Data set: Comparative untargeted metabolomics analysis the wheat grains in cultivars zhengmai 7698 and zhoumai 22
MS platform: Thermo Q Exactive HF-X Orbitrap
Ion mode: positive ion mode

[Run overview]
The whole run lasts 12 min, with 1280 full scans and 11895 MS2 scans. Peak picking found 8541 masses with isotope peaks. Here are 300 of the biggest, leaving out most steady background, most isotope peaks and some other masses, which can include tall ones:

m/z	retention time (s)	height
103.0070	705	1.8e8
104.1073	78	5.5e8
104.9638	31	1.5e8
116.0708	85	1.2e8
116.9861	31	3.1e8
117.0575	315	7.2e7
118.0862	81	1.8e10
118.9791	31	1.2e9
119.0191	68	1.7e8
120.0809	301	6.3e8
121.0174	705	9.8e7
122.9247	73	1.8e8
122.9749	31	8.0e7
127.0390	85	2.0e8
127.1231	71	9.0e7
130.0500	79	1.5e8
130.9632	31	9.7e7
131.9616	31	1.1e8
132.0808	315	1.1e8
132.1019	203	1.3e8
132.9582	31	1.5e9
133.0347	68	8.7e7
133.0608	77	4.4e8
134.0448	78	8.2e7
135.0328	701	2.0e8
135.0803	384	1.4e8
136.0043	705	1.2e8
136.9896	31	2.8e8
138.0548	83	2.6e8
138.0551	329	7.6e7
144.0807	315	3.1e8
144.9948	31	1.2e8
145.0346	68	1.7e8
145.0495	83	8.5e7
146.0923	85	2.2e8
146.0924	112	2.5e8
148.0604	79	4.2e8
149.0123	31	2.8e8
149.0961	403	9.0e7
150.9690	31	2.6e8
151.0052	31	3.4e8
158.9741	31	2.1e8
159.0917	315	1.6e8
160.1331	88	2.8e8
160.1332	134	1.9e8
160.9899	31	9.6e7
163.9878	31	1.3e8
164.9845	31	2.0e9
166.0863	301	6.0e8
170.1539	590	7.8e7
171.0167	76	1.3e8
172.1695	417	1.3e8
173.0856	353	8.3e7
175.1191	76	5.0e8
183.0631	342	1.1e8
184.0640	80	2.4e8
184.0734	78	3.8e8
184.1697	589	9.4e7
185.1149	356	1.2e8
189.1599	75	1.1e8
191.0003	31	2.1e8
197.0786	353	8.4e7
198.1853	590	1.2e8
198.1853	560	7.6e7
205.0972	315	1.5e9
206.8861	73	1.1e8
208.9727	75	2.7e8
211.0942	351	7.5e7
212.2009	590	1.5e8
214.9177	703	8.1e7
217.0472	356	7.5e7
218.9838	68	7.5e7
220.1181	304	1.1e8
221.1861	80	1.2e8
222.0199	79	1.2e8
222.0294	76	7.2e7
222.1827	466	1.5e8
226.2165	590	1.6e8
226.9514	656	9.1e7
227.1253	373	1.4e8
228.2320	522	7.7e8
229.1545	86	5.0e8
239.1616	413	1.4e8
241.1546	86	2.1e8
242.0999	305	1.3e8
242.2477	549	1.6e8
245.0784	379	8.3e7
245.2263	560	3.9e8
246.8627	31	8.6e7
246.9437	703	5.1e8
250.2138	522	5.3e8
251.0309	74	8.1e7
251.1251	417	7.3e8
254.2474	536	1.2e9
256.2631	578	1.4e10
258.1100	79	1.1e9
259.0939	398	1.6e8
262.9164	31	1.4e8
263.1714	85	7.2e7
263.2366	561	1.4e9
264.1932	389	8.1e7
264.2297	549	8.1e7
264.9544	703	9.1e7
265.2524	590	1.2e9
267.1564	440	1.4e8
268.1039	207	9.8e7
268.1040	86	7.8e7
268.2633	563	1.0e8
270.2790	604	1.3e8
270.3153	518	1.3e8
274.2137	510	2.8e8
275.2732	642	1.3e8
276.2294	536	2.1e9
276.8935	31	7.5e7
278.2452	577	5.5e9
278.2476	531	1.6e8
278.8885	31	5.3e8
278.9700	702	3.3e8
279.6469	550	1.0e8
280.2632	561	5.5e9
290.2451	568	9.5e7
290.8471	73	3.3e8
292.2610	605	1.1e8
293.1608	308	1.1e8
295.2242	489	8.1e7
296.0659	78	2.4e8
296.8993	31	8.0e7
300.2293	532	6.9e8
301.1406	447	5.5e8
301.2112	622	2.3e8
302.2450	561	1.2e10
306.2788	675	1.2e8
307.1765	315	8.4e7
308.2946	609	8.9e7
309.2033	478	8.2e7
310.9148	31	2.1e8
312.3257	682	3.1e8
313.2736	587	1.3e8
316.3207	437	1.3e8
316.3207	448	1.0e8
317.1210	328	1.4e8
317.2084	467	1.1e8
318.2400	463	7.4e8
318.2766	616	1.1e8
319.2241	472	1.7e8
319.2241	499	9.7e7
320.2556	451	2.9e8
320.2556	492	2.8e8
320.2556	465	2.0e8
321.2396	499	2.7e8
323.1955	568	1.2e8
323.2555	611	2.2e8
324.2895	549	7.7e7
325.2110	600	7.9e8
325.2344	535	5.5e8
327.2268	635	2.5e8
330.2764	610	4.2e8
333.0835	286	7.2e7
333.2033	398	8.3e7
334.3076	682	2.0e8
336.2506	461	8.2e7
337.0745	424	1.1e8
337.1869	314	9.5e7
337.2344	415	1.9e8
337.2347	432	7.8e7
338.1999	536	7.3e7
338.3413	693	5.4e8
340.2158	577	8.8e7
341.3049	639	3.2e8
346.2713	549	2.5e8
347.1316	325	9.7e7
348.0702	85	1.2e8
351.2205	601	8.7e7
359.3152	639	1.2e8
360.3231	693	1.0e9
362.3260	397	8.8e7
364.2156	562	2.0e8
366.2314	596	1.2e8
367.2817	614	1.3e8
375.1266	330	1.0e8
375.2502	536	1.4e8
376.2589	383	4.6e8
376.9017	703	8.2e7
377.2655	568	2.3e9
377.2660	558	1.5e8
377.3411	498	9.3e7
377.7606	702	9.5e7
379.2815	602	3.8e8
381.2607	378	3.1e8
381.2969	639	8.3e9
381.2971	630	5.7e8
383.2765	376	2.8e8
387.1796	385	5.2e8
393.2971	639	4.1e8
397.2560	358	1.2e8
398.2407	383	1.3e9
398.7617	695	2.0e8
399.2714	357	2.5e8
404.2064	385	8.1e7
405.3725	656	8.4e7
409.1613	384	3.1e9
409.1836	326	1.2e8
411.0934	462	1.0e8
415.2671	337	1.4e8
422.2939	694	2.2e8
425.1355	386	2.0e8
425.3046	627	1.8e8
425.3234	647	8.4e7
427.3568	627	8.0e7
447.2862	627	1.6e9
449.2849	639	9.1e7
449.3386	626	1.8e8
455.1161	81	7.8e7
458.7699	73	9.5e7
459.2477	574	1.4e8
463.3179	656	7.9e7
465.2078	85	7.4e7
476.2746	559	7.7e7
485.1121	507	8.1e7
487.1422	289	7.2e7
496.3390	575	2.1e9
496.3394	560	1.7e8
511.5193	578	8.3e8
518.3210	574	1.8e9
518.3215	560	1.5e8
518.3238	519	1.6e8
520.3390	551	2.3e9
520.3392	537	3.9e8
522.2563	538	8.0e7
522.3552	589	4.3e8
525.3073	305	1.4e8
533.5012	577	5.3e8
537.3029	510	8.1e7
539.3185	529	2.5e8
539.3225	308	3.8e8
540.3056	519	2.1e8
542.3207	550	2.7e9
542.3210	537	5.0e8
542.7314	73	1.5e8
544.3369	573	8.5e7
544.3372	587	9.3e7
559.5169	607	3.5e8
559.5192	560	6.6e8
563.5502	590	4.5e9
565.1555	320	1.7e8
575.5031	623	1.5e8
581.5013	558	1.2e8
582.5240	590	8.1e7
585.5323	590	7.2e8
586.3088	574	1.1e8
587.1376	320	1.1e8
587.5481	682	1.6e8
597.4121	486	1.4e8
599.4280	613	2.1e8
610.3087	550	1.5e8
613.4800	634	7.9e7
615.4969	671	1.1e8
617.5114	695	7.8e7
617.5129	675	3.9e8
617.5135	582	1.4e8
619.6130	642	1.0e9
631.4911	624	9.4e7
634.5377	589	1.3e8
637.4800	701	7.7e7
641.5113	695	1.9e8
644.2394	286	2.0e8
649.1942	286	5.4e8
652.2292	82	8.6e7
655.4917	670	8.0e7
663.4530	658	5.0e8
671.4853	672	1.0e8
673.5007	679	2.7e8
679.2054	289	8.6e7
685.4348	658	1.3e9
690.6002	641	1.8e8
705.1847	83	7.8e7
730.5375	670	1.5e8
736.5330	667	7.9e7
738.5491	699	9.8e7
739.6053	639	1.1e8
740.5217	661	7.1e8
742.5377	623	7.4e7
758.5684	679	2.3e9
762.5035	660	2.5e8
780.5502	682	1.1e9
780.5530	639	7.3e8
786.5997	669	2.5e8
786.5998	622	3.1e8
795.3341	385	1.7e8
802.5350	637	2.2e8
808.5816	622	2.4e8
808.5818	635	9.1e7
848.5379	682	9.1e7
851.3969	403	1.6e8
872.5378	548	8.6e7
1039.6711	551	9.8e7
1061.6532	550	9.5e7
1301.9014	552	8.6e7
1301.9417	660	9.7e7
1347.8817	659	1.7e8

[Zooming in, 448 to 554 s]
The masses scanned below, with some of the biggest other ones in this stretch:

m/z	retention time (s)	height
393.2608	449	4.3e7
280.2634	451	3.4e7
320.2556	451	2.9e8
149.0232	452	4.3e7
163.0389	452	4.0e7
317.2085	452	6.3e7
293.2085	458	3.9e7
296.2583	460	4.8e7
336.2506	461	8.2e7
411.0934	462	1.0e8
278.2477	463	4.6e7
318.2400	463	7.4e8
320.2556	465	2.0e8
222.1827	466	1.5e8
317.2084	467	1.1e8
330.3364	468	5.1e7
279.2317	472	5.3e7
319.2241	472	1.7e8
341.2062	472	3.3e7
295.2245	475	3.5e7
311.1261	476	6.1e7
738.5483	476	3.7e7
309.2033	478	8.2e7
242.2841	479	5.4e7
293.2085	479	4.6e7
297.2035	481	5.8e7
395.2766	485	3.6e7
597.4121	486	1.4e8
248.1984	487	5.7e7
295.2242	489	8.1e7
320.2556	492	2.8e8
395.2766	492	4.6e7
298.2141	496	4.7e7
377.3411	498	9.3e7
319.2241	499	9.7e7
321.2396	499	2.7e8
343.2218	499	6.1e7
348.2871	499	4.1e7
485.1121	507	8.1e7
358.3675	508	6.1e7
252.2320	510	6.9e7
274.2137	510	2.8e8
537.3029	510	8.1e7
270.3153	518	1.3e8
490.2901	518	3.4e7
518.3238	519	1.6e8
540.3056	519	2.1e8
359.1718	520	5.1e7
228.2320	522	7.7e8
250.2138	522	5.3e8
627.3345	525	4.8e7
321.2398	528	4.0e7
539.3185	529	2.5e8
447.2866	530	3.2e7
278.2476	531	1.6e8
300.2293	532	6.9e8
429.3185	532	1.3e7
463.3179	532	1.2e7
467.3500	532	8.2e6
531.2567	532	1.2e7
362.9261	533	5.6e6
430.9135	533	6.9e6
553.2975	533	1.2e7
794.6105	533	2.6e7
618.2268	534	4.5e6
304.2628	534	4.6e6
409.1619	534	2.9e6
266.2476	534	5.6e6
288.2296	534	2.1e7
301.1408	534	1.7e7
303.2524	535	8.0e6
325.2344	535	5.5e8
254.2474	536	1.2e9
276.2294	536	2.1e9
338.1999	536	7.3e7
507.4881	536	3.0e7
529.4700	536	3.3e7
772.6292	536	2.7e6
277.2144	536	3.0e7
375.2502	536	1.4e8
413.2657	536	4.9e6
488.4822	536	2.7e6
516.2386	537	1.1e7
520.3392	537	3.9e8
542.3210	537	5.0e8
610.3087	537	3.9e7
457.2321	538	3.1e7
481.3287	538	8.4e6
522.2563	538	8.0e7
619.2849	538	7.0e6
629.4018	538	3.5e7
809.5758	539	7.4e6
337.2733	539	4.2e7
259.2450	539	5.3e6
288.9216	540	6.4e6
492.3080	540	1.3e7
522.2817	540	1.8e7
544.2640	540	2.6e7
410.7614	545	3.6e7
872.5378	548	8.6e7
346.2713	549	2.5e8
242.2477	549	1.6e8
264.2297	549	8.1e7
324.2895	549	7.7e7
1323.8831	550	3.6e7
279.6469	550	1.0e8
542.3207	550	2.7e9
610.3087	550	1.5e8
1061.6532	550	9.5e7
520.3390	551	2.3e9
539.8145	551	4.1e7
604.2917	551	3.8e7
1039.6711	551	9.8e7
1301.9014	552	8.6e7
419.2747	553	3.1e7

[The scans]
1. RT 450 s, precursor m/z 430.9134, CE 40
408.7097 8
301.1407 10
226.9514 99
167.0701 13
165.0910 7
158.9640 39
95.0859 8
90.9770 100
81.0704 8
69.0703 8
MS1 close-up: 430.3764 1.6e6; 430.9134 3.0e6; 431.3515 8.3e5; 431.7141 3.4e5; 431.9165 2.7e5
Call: Reads as salt cluster ion. Confidence 0.80.

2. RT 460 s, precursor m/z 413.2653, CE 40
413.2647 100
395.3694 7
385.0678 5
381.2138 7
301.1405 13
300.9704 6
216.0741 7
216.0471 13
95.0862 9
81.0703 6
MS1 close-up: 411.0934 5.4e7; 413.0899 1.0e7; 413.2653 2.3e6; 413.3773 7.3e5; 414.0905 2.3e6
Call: Tentative composition C24H38NaO4+. This scan alone may not settle the call. The spectrum may be mixed.

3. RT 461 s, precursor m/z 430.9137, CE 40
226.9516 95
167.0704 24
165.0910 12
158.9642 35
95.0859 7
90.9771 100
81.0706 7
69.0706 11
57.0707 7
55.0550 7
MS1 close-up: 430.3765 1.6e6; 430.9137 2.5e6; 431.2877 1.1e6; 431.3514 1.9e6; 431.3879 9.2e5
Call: Reads as salt cluster ion. Confidence 0.80. The spectrum may be mixed.

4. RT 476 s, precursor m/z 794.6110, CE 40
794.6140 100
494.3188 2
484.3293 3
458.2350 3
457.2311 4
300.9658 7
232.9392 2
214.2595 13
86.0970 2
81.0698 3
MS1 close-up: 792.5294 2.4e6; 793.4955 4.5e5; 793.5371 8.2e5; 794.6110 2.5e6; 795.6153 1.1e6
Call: Small ions: 86.0970 C5H12N+, 81.0698 C6H9+.

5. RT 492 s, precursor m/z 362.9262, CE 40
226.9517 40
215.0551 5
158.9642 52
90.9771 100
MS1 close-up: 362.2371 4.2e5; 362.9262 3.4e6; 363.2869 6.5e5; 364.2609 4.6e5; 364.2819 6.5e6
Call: Reads as salt cluster ion. Confidence 0.80.

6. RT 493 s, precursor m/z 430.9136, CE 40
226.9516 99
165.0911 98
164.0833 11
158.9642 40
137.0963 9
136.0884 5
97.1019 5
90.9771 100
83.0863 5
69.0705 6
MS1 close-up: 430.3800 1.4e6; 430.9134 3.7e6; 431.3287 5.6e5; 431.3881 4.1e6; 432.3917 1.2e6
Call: Reads as salt cluster ion. Confidence 0.85. The spectrum may be mixed.

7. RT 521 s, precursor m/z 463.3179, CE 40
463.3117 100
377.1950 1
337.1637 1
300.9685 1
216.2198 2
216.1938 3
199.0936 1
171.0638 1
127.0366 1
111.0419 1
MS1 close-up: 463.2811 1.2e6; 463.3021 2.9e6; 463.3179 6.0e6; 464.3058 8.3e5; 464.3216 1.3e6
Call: Unknown.

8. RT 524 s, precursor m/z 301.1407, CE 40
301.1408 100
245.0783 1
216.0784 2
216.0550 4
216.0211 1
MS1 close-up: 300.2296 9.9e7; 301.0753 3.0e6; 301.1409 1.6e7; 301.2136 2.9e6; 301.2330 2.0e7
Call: Ion formula C16H22NaO4+; adduct and structure open. The spectrum may be mixed.

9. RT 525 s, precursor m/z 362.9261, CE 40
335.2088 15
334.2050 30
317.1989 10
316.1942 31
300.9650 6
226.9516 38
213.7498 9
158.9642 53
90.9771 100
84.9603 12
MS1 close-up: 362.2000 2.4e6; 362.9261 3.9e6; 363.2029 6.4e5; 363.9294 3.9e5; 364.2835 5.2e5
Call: Reads as salt cluster ion. Confidence 0.80.

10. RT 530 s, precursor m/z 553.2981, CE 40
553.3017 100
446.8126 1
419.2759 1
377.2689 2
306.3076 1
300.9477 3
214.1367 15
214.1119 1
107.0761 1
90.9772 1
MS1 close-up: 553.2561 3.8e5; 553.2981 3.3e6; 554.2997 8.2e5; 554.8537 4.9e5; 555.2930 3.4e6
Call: Candidate ion formulas, none certain: C27H46N4O4PS+, score 0.36. Losses from the precursor: C6H8O6 to 377.2689.

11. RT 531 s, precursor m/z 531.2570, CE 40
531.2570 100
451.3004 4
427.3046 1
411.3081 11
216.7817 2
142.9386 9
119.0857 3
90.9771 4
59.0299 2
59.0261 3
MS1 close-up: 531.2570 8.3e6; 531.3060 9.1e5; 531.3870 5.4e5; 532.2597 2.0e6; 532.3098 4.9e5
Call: Losses from the precursor: SO3 to 451.3004. Small ions: 119.0857 C9H11+.

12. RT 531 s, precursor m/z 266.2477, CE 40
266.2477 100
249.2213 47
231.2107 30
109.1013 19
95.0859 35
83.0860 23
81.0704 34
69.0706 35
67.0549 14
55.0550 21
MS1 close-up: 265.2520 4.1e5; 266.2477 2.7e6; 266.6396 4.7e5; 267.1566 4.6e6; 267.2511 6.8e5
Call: Ion formula C17H32NO+; adduct and structure open. Confidence 0.99.
Peaks:
  55.0550 = C4H7+
  67.0549 = C5H7+
  69.0706 = C5H9+
  81.0704 = C6H9+
  83.0860 = C6H11+
  95.0859 = C7H11+
  109.1013 = C8H13+
  231.2107 = C17H27+ loss of H2O + NH3
  249.2213 = C17H29O+ loss of NH3
  266.2477 = C17H32NO+ (precursor)

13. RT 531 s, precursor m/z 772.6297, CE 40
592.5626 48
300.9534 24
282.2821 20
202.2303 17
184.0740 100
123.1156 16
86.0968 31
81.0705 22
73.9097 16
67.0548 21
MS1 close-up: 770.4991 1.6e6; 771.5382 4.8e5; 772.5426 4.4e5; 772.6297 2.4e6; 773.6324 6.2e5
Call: Small ions: 86.0968 C5H12N+, 81.0705 C6H9+, 67.0548 C5H7+.

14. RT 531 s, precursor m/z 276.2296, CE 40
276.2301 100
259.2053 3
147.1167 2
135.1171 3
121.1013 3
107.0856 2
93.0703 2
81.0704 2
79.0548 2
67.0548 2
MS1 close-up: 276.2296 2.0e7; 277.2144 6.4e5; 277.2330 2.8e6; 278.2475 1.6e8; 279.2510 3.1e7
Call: Tentatively the lipid FA 16:1 amide (C16H31NO, [M+Na]+). This ion alone may not settle the call. Confidence 0.70.
Peaks:
  67.0548 = C5H7+
  79.0548 = C6H7+
  81.0704 = C6H9+
  93.0703 = C7H9+
  107.0856 = C8H11+
  121.1013 = C9H13+
  135.1171 = C10H15+
  147.1167 = C11H15+
  276.2301 = C16H31NNaO+ (precursor)

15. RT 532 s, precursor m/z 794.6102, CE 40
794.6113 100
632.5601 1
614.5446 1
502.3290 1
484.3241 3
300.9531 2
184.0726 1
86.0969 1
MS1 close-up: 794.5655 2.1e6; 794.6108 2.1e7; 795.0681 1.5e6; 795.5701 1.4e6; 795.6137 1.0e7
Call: Ion formula C44H85NNaO9+; adduct and structure open. This ion alone may not settle the call. Confidence 0.95.
Peaks:
  86.0969 = C5H12N+
  484.3241 = C24H47NNaO7+
  632.5601 = C38H75NNaO4+
  794.6113 = C44H85NNaO9+ (precursor)

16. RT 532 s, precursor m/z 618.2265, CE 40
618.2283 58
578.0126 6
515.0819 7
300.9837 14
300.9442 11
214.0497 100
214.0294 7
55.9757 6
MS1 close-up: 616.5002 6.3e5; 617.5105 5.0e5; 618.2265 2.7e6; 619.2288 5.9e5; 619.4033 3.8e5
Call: Candidate ion formulas, none certain: C22H41N3O15P+, score 0.10.

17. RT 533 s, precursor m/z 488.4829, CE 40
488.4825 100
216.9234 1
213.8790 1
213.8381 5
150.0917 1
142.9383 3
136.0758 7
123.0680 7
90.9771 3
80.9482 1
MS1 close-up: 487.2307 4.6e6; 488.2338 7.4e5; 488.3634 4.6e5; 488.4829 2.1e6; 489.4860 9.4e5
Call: Tentative composition C33H62NO+.

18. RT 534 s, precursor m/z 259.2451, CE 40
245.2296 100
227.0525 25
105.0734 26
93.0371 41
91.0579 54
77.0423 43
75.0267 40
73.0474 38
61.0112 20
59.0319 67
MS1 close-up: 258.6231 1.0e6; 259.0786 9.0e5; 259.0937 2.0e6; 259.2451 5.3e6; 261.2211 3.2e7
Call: Unknown.

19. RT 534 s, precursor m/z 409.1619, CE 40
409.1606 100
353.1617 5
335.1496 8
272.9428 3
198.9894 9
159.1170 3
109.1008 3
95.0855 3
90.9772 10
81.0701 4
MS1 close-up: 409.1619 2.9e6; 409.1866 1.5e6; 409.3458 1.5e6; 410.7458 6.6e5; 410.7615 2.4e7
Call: Small ions: 159.1170 C12H15+, 109.1008 C8H13+, 95.0855 C7H11+, 81.0701 C6H9+. The spectrum may be mixed.

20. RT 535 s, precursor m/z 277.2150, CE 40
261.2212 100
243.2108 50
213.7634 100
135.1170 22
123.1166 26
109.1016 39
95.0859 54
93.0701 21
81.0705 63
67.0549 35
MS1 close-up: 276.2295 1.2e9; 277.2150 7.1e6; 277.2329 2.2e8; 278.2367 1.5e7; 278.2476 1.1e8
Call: Tentative composition C18H29O2+. Confidence 0.79. The spectrum may be mixed.
Peaks:
  67.0549 = C5H7+
  81.0705 = C6H9+
  93.0701 = C7H9+
  95.0859 = C7H11+
  109.1016 = C8H13+
  123.1166 = C9H15+
  135.1170 = C10H15+

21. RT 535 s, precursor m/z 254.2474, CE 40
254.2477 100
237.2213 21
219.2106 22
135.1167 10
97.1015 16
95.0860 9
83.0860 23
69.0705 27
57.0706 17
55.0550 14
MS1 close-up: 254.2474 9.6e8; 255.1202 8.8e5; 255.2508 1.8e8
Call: Comes out with scan 14, and together they fit one molecule, C16H31NO, as [M+Na]+ there and [M+H]+ here. That would make the ion C16H32NO+.
Peaks:
  55.0550 = C4H7+
  57.0706 = C4H9+
  69.0705 = C5H9+
  83.0860 = C6H11+
  95.0860 = C7H11+
  97.1015 = C7H13+
  135.1167 = C10H15+
  219.2106 = C16H27+ loss of H2O + NH3
  237.2213 = C16H29O+ loss of NH3
  254.2477 = C16H32NO+ (precursor)

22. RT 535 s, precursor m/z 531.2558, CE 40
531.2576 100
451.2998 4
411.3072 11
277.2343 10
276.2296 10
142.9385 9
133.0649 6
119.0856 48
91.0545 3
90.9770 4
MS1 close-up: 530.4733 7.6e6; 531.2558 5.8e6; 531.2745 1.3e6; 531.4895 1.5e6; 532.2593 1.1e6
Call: Small ions: 119.0856 C9H11+, 91.0545 C7H7+.

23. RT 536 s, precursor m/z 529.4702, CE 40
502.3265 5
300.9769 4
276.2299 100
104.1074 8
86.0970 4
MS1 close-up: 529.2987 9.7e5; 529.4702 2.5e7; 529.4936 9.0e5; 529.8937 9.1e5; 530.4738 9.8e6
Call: Comes out with scan 14, and the two masses fit one molecule, C16H31NO, as [M+Na]+ there and [2M+Na]+ here. The ion is then C32H62N2NaO2+.
Peaks:
  86.0970 = C5H12N+
  104.1074 = C5H14NO+
  276.2299 = C16H31NNaO+

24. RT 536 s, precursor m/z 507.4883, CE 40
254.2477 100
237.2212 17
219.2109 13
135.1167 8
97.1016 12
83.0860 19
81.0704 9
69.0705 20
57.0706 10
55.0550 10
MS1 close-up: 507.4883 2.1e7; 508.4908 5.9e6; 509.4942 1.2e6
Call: Elutes with scan 14, and together they fit one molecule, C16H31NO, as [M+Na]+ there and [2M+H]+ here. That would make the ion C32H63N2O2+.
Peaks:
  55.0550 = C4H7+
  57.0706 = C4H9+
  69.0705 = C5H9+
  81.0704 = C6H9+
  83.0860 = C6H11+
  97.1016 = C7H13+
  135.1167 = C10H15+
  219.2109 = C16H27+
  237.2212 = C16H29O+
  254.2477 = C16H32NO+

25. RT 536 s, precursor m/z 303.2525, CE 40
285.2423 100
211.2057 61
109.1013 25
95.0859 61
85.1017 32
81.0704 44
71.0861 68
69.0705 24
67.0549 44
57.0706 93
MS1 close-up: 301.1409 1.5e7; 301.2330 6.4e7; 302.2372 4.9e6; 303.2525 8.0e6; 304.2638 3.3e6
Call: Lipid MG 14:0 (C17H34O4, [M+H]+), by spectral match. Class: monoacylglycerol.
Peaks:
  57.0706 = C4H9+
  67.0549 = C5H7+
  69.0705 = C5H9+
  71.0861 = C5H11+
  81.0704 = C6H9+
  85.1017 = C6H13+
  95.0859 = C7H11+
  109.1013 = C8H13+
  211.2057 = C14H27O+ loss of C3H8O3
  285.2423 = C17H33O3+ loss of H2O

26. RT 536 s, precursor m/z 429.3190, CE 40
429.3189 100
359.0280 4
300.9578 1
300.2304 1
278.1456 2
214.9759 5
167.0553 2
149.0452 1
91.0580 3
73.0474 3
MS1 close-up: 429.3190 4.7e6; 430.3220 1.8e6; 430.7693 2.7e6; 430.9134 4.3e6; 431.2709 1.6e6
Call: Reads as siloxane background ion. Confidence 0.95.

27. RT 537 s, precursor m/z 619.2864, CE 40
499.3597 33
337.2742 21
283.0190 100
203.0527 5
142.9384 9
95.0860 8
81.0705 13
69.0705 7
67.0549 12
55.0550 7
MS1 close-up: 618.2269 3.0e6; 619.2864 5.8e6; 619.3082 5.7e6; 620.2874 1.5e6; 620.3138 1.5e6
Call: Tentatively the lipid LPI 18:2 (C27H49O12P, [M+Na]+). This scan alone may not settle the call. Confidence 0.52. The spectrum may be mixed.
Peaks:
  55.0550 = C4H7+
  67.0549 = C5H7+
  69.0705 = C5H9+
  81.0705 = C6H9+
  95.0860 = C7H11+
  203.0527 = C6H12NaO6+
  283.0190 = C6H13NaO9P+
  337.2742 = C21H37O3+

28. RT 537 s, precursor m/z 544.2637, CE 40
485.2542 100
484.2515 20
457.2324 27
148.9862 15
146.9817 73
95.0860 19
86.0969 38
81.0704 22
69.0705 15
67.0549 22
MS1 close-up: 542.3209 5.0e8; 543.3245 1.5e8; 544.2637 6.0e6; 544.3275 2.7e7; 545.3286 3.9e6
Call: Tentatively the lipid LPS 18:2 (C24H44NO9P, [M+Na]+). Confidence 0.67. The spectrum may be mixed.
Peaks:
  67.0549 = C5H7+
  69.0705 = C5H9+
  81.0704 = C6H9+
  86.0969 = C5H12N+
  95.0860 = C7H11+
  146.9817 = C2H5NaO4P+
  457.2324 = C21H39NaO7P+ loss of C3H5NO2

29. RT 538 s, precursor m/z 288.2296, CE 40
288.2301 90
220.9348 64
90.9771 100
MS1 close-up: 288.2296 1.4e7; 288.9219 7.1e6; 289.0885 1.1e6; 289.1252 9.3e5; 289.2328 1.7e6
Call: Ion formula C17H31NNaO+; adduct and structure open. This ion alone may not settle the call. Much of the strong signal is not assigned to this ion.

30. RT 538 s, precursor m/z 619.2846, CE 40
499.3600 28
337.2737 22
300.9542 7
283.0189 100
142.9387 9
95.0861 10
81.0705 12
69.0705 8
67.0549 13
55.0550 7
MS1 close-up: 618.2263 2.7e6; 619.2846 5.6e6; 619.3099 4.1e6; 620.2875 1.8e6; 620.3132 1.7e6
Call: Tentatively the lipid LPI 18:2 (C27H49O12P, [M+Na]+). Confidence 0.53.
Peaks:
  55.0550 = C4H7+
  67.0549 = C5H7+
  69.0705 = C5H9+
  81.0705 = C6H9+
  95.0861 = C7H11+
  283.0189 = C6H13NaO9P+

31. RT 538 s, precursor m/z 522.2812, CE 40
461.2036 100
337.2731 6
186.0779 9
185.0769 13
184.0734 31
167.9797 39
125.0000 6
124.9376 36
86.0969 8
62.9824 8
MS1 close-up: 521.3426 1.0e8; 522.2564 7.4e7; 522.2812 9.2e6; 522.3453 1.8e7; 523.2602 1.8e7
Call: Appears at about the same time as scan 28, and together they fit one molecule, C24H44NO9P, as [M+Na]+ there and [M+H]+ here. That would make the ion C24H45NO9P+.

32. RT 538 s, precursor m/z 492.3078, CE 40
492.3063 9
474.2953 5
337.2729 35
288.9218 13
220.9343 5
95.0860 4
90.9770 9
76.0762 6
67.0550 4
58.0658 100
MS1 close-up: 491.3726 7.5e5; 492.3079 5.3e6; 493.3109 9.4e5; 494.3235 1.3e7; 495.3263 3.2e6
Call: C24H47NO7P+; most likely C24H46NO7P as [M+H]+. No structure assigned. Confidence 0.93. Likely class: Glycerophospholipids.
Structure candidates for C24H46NO7P [M+H]+, most likely first:
  CCCCCC=CCC=CCCCCCCCC(=O)OCC(O)COP(=O)(O)OCCNC (in silico), p=16%
  CCCCCC=CCC=CCCCCCCCC(=O)OC(CO)COP(=O)(O)OCCNC (in silico), p=6%
  other, p=78%
Peaks:
  58.0658 = C3H8N+
  67.0550 = C5H7+
  76.0762 = C3H10NO+
  95.0860 = C7H11+
  337.2729 = C21H37O3+
  492.3063 = C24H47NO7P+ (precursor)

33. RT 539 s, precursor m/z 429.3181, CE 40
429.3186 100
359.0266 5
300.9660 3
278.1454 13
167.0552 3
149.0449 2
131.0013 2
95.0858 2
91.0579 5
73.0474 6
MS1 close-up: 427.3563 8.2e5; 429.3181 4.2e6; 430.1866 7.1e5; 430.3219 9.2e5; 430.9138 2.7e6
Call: Reads as siloxane background ion. Confidence 0.95.

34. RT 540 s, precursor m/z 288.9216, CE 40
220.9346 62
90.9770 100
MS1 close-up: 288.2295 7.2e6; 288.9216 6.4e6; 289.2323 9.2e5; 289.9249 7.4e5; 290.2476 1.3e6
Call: Reads as inorganic or metal-containing ion. Confidence 0.80. The spectrum may be mixed.

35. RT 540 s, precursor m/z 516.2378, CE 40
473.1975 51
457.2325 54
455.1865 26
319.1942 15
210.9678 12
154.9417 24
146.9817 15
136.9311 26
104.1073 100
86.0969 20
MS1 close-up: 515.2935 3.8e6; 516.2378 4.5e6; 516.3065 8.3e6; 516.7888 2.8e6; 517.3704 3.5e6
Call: Small ions: 104.1073 C5H14NO+, 86.0969 C5H12N+. The spectrum may be mixed.

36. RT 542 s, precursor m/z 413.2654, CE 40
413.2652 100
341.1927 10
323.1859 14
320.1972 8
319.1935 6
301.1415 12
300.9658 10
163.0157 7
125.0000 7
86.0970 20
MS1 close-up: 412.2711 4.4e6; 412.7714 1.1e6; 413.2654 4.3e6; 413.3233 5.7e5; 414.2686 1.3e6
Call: Small ions: 86.0970 C5H12N+.

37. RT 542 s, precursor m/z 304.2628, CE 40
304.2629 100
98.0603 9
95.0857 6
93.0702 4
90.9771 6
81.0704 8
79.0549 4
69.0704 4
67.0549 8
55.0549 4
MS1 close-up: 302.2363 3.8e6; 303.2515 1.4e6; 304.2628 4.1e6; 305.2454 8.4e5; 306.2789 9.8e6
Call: Tentative composition C20H34NO+. This ion alone may not settle the call. Confidence 0.86.
Peaks:
  55.0549 = C4H7+
  67.0549 = C5H7+
  69.0704 = C5H9+
  79.0549 = C6H7+
  81.0704 = C6H9+
  93.0702 = C7H9+
  95.0857 = C7H11+
  98.0603 = C5H8NO+
  304.2629 = C20H34NO+ (precursor)

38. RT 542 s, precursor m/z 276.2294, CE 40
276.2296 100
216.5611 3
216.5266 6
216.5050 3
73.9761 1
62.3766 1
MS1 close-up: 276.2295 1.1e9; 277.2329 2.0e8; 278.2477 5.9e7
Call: Ion formula C16H31NNaO+; adduct and structure open. This ion alone may not settle the call.

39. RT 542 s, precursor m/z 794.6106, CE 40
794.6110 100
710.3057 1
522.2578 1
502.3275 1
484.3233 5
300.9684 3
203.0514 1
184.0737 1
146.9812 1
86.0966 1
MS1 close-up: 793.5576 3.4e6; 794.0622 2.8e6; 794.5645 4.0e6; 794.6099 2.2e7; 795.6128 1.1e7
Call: Tentative composition C44H85NNaO9+. This ion alone may not settle the call. Confidence 0.88.
Peaks:
  86.0966 = C5H12N+
  146.9812 = C3HNO6+•
  484.3233 = C24H47NNaO7+
  794.6110 = C44H85NNaO9+ (precursor)

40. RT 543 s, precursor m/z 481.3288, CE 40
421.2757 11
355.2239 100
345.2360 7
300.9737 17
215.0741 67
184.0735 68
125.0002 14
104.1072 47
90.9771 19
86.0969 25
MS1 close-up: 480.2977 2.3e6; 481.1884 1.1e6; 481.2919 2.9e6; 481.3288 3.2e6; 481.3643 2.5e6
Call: Small ions: 104.1072 C5H14NO+, 86.0969 C5H12N+. The spectrum may be mixed.

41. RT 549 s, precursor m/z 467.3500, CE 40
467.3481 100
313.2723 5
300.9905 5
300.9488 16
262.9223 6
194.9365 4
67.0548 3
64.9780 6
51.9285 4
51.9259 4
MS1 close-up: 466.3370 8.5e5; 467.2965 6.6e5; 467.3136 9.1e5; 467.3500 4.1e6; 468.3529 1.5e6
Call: Small ions: 67.0548 C5H7+.

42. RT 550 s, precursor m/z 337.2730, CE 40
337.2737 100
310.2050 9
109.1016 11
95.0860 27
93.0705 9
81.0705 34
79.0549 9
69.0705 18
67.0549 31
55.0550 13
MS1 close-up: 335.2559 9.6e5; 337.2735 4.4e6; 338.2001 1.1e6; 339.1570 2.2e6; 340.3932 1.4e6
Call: Tentatively the lipid MG 18:2 (C21H38O4, [M+H-H2O]+). Confidence 0.70.
Peaks:
  55.0550 = C4H7+
  67.0549 = C5H7+
  69.0705 = C5H9+
  79.0549 = C6H7+
  81.0705 = C6H9+
  93.0705 = C7H9+
  95.0860 = C7H11+
  109.1016 = C8H13+
  337.2737 = C21H37O3+ (precursor)

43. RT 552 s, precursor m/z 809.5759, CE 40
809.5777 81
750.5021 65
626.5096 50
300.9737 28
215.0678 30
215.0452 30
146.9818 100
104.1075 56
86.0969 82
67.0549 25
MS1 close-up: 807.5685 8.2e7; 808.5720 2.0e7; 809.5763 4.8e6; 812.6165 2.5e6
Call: Losses from the precursor: C3H9N to 750.5021. Small ions: 104.1075 C5H14NO+, 86.0969 C5H12N+, 67.0549 C5H7+.

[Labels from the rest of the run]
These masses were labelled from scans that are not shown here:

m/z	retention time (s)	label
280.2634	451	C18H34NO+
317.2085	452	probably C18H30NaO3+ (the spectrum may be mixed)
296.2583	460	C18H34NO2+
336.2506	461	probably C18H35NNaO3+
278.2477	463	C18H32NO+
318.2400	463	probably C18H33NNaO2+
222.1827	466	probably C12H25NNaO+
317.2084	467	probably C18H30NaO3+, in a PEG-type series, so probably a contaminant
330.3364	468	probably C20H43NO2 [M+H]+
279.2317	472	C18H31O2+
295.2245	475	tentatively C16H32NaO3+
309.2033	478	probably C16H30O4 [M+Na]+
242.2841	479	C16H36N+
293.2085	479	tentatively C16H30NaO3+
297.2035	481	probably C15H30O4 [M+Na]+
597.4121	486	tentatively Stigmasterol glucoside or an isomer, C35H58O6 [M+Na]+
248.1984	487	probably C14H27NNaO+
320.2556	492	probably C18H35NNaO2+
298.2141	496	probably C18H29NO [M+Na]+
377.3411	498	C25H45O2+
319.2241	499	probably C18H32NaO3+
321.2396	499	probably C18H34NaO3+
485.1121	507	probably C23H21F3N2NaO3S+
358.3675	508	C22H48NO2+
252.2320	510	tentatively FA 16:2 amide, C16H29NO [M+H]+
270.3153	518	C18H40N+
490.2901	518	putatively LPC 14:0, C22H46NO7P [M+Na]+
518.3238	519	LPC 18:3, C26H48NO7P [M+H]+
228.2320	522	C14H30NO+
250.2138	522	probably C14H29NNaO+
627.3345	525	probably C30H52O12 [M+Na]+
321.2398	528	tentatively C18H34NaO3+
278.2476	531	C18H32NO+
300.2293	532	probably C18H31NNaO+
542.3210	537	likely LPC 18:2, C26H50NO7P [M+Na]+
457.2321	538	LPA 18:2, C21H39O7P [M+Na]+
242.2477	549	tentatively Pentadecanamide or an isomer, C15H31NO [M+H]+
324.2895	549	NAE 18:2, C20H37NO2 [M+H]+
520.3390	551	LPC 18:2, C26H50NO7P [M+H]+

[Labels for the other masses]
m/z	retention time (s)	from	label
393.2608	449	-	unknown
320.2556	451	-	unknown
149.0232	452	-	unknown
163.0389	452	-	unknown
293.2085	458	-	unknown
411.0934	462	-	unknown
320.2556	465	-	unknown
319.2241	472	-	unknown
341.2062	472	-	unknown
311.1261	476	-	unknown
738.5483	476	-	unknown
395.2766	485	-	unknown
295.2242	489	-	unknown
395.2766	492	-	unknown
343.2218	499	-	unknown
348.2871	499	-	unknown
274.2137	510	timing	probably [M+Na]+ of the molecule that gives 252.2320 (tentatively FA 16:2 amide)
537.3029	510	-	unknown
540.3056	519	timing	probably [M+Na]+ of the molecule that gives 518.3238 (LPC 18:3)
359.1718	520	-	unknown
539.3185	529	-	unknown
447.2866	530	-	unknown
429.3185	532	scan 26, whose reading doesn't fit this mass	unknown
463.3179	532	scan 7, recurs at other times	unknown (perhaps background, or a peak's tail)
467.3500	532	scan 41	unknown
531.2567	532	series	probably a PEG-type polymer or detergent, one of a series 44.026 Da apart in neutral mass
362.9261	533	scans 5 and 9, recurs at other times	probably a salt cluster ion (perhaps background, or a peak's tail)
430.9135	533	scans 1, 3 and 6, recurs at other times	probably a salt cluster ion (perhaps background, or a peak's tail)
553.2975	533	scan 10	unknown
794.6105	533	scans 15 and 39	probably C44H85NNaO9+
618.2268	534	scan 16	unknown
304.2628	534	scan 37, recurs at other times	tentatively C20H34NO+ (perhaps background, or a peak's tail)
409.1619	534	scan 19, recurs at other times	unknown (perhaps background, or a peak's tail)
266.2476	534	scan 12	C17H32NO+
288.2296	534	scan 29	probably C17H31NNaO+ (the spectrum may be mixed)
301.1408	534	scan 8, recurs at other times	probably C16H22NaO4+ (the spectrum may be mixed) (perhaps background, or a peak's tail)
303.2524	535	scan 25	putatively MG 14:0, C17H34O4 [M+H]+
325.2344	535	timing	probably [M+Na]+ of the molecule that gives 303.2524 (putatively MG 14:0)
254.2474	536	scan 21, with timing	probably [M+H]+ of the molecule that gives 276.2294 (tentatively FA 16:1 amide), usually a lab contaminant
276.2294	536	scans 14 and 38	tentatively FA 16:1 amide, C16H31NO [M+Na]+, usually a lab contaminant
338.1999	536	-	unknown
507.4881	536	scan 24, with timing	probably [2M+H]+ of the molecule that gives 276.2294 (tentatively FA 16:1 amide), usually a lab contaminant
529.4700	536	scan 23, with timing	probably [2M+Na]+ of the molecule that gives 276.2294 (tentatively FA 16:1 amide), usually a lab contaminant
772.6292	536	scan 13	unknown
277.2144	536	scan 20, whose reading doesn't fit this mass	unknown
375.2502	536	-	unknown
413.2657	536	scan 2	tentatively C24H38NaO4+ (the spectrum may be mixed)
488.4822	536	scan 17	tentatively C33H62NO+
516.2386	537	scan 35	unknown
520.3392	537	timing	probably [M+H]+ of the molecule that gives 542.3210 (likely LPC 18:2)
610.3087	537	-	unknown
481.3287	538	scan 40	unknown
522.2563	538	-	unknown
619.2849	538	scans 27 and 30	tentatively LPI 18:2, C27H49O12P [M+Na]+ (the spectrum may be mixed)
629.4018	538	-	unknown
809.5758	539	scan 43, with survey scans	probably an isotope peak of 806.5645
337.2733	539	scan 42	tentatively MG 18:2, C21H38O4 [M+H-H2O]+
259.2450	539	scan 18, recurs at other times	unknown (perhaps background, or a peak's tail)
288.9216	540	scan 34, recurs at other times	probably an inorganic or metal-containing ion (perhaps background, or a peak's tail)
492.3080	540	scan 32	probably C24H46NO7P [M+H]+
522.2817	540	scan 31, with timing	probably [M+H]+ of the molecule that gives 544.2640 (tentatively LPS 18:2)
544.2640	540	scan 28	tentatively LPS 18:2, C24H44NO9P [M+Na]+ (the spectrum may be mixed)
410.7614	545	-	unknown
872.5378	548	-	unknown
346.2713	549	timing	probably [M+Na]+ of the molecule that gives 324.2895 (NAE 18:2)
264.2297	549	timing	probably [M+Na]+ of the molecule that gives 242.2477 (tentatively Pentadecanamide or an isomer)
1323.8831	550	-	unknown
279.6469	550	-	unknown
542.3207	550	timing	probably [M+Na]+ of the molecule that gives 520.3390 (LPC 18:2)
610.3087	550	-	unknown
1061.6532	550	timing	probably [2M+Na]+ of the molecule that gives 520.3390 (LPC 18:2)
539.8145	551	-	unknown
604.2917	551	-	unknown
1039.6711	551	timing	probably [2M+H]+ of the molecule that gives 520.3390 (LPC 18:2)
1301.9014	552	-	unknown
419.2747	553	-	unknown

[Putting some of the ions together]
- At 510 s, 2 masses probably come from one molecule, tentatively FA 16:2 amide (C16H29NO): 252.2320 [M+H]+ and 274.2137 [M+Na]+.
- At 519 s, 2 masses probably come from one molecule, LPC 18:3 (C26H48NO7P): 518.3238 [M+H]+ and 540.3056 [M+Na]+.
- At 535 s, 2 masses probably come from one molecule, putatively MG 14:0 (C17H34O4): 303.2524 [M+H]+ and 325.2344 [M+Na]+.
- At 536 s, 4 masses probably come from one molecule, tentatively FA 16:1 amide (C16H31NO), usually a lab contaminant: 276.2294 [M+Na]+, 254.2474 [M+H]+, 507.4881 [2M+H]+ and 529.4700 [2M+Na]+.
- At 537 s, 2 masses probably come from one molecule, likely LPC 18:2 (C26H50NO7P): 542.3210 [M+Na]+ and 520.3392 [M+H]+.
- At 540 s, 2 masses probably come from one molecule, tentatively LPS 18:2 (C24H44NO9P): 544.2640 [M+Na]+ and 522.2817 [M+H]+.
- At 549 s, 2 masses probably come from one molecule, NAE 18:2 (C20H37NO2): 324.2895 [M+H]+ and 346.2713 [M+Na]+.
- At 549 s, 2 masses probably come from one molecule, tentatively Pentadecanamide or an isomer (C15H31NO): 242.2477 [M+H]+ and 264.2297 [M+Na]+.
- At 551 s, 4 masses probably come from one molecule, LPC 18:2 (C26H50NO7P): 520.3390 [M+H]+, 542.3207 [M+Na]+, 1039.6711 [2M+H]+ and 1061.6532 [2M+Na]+.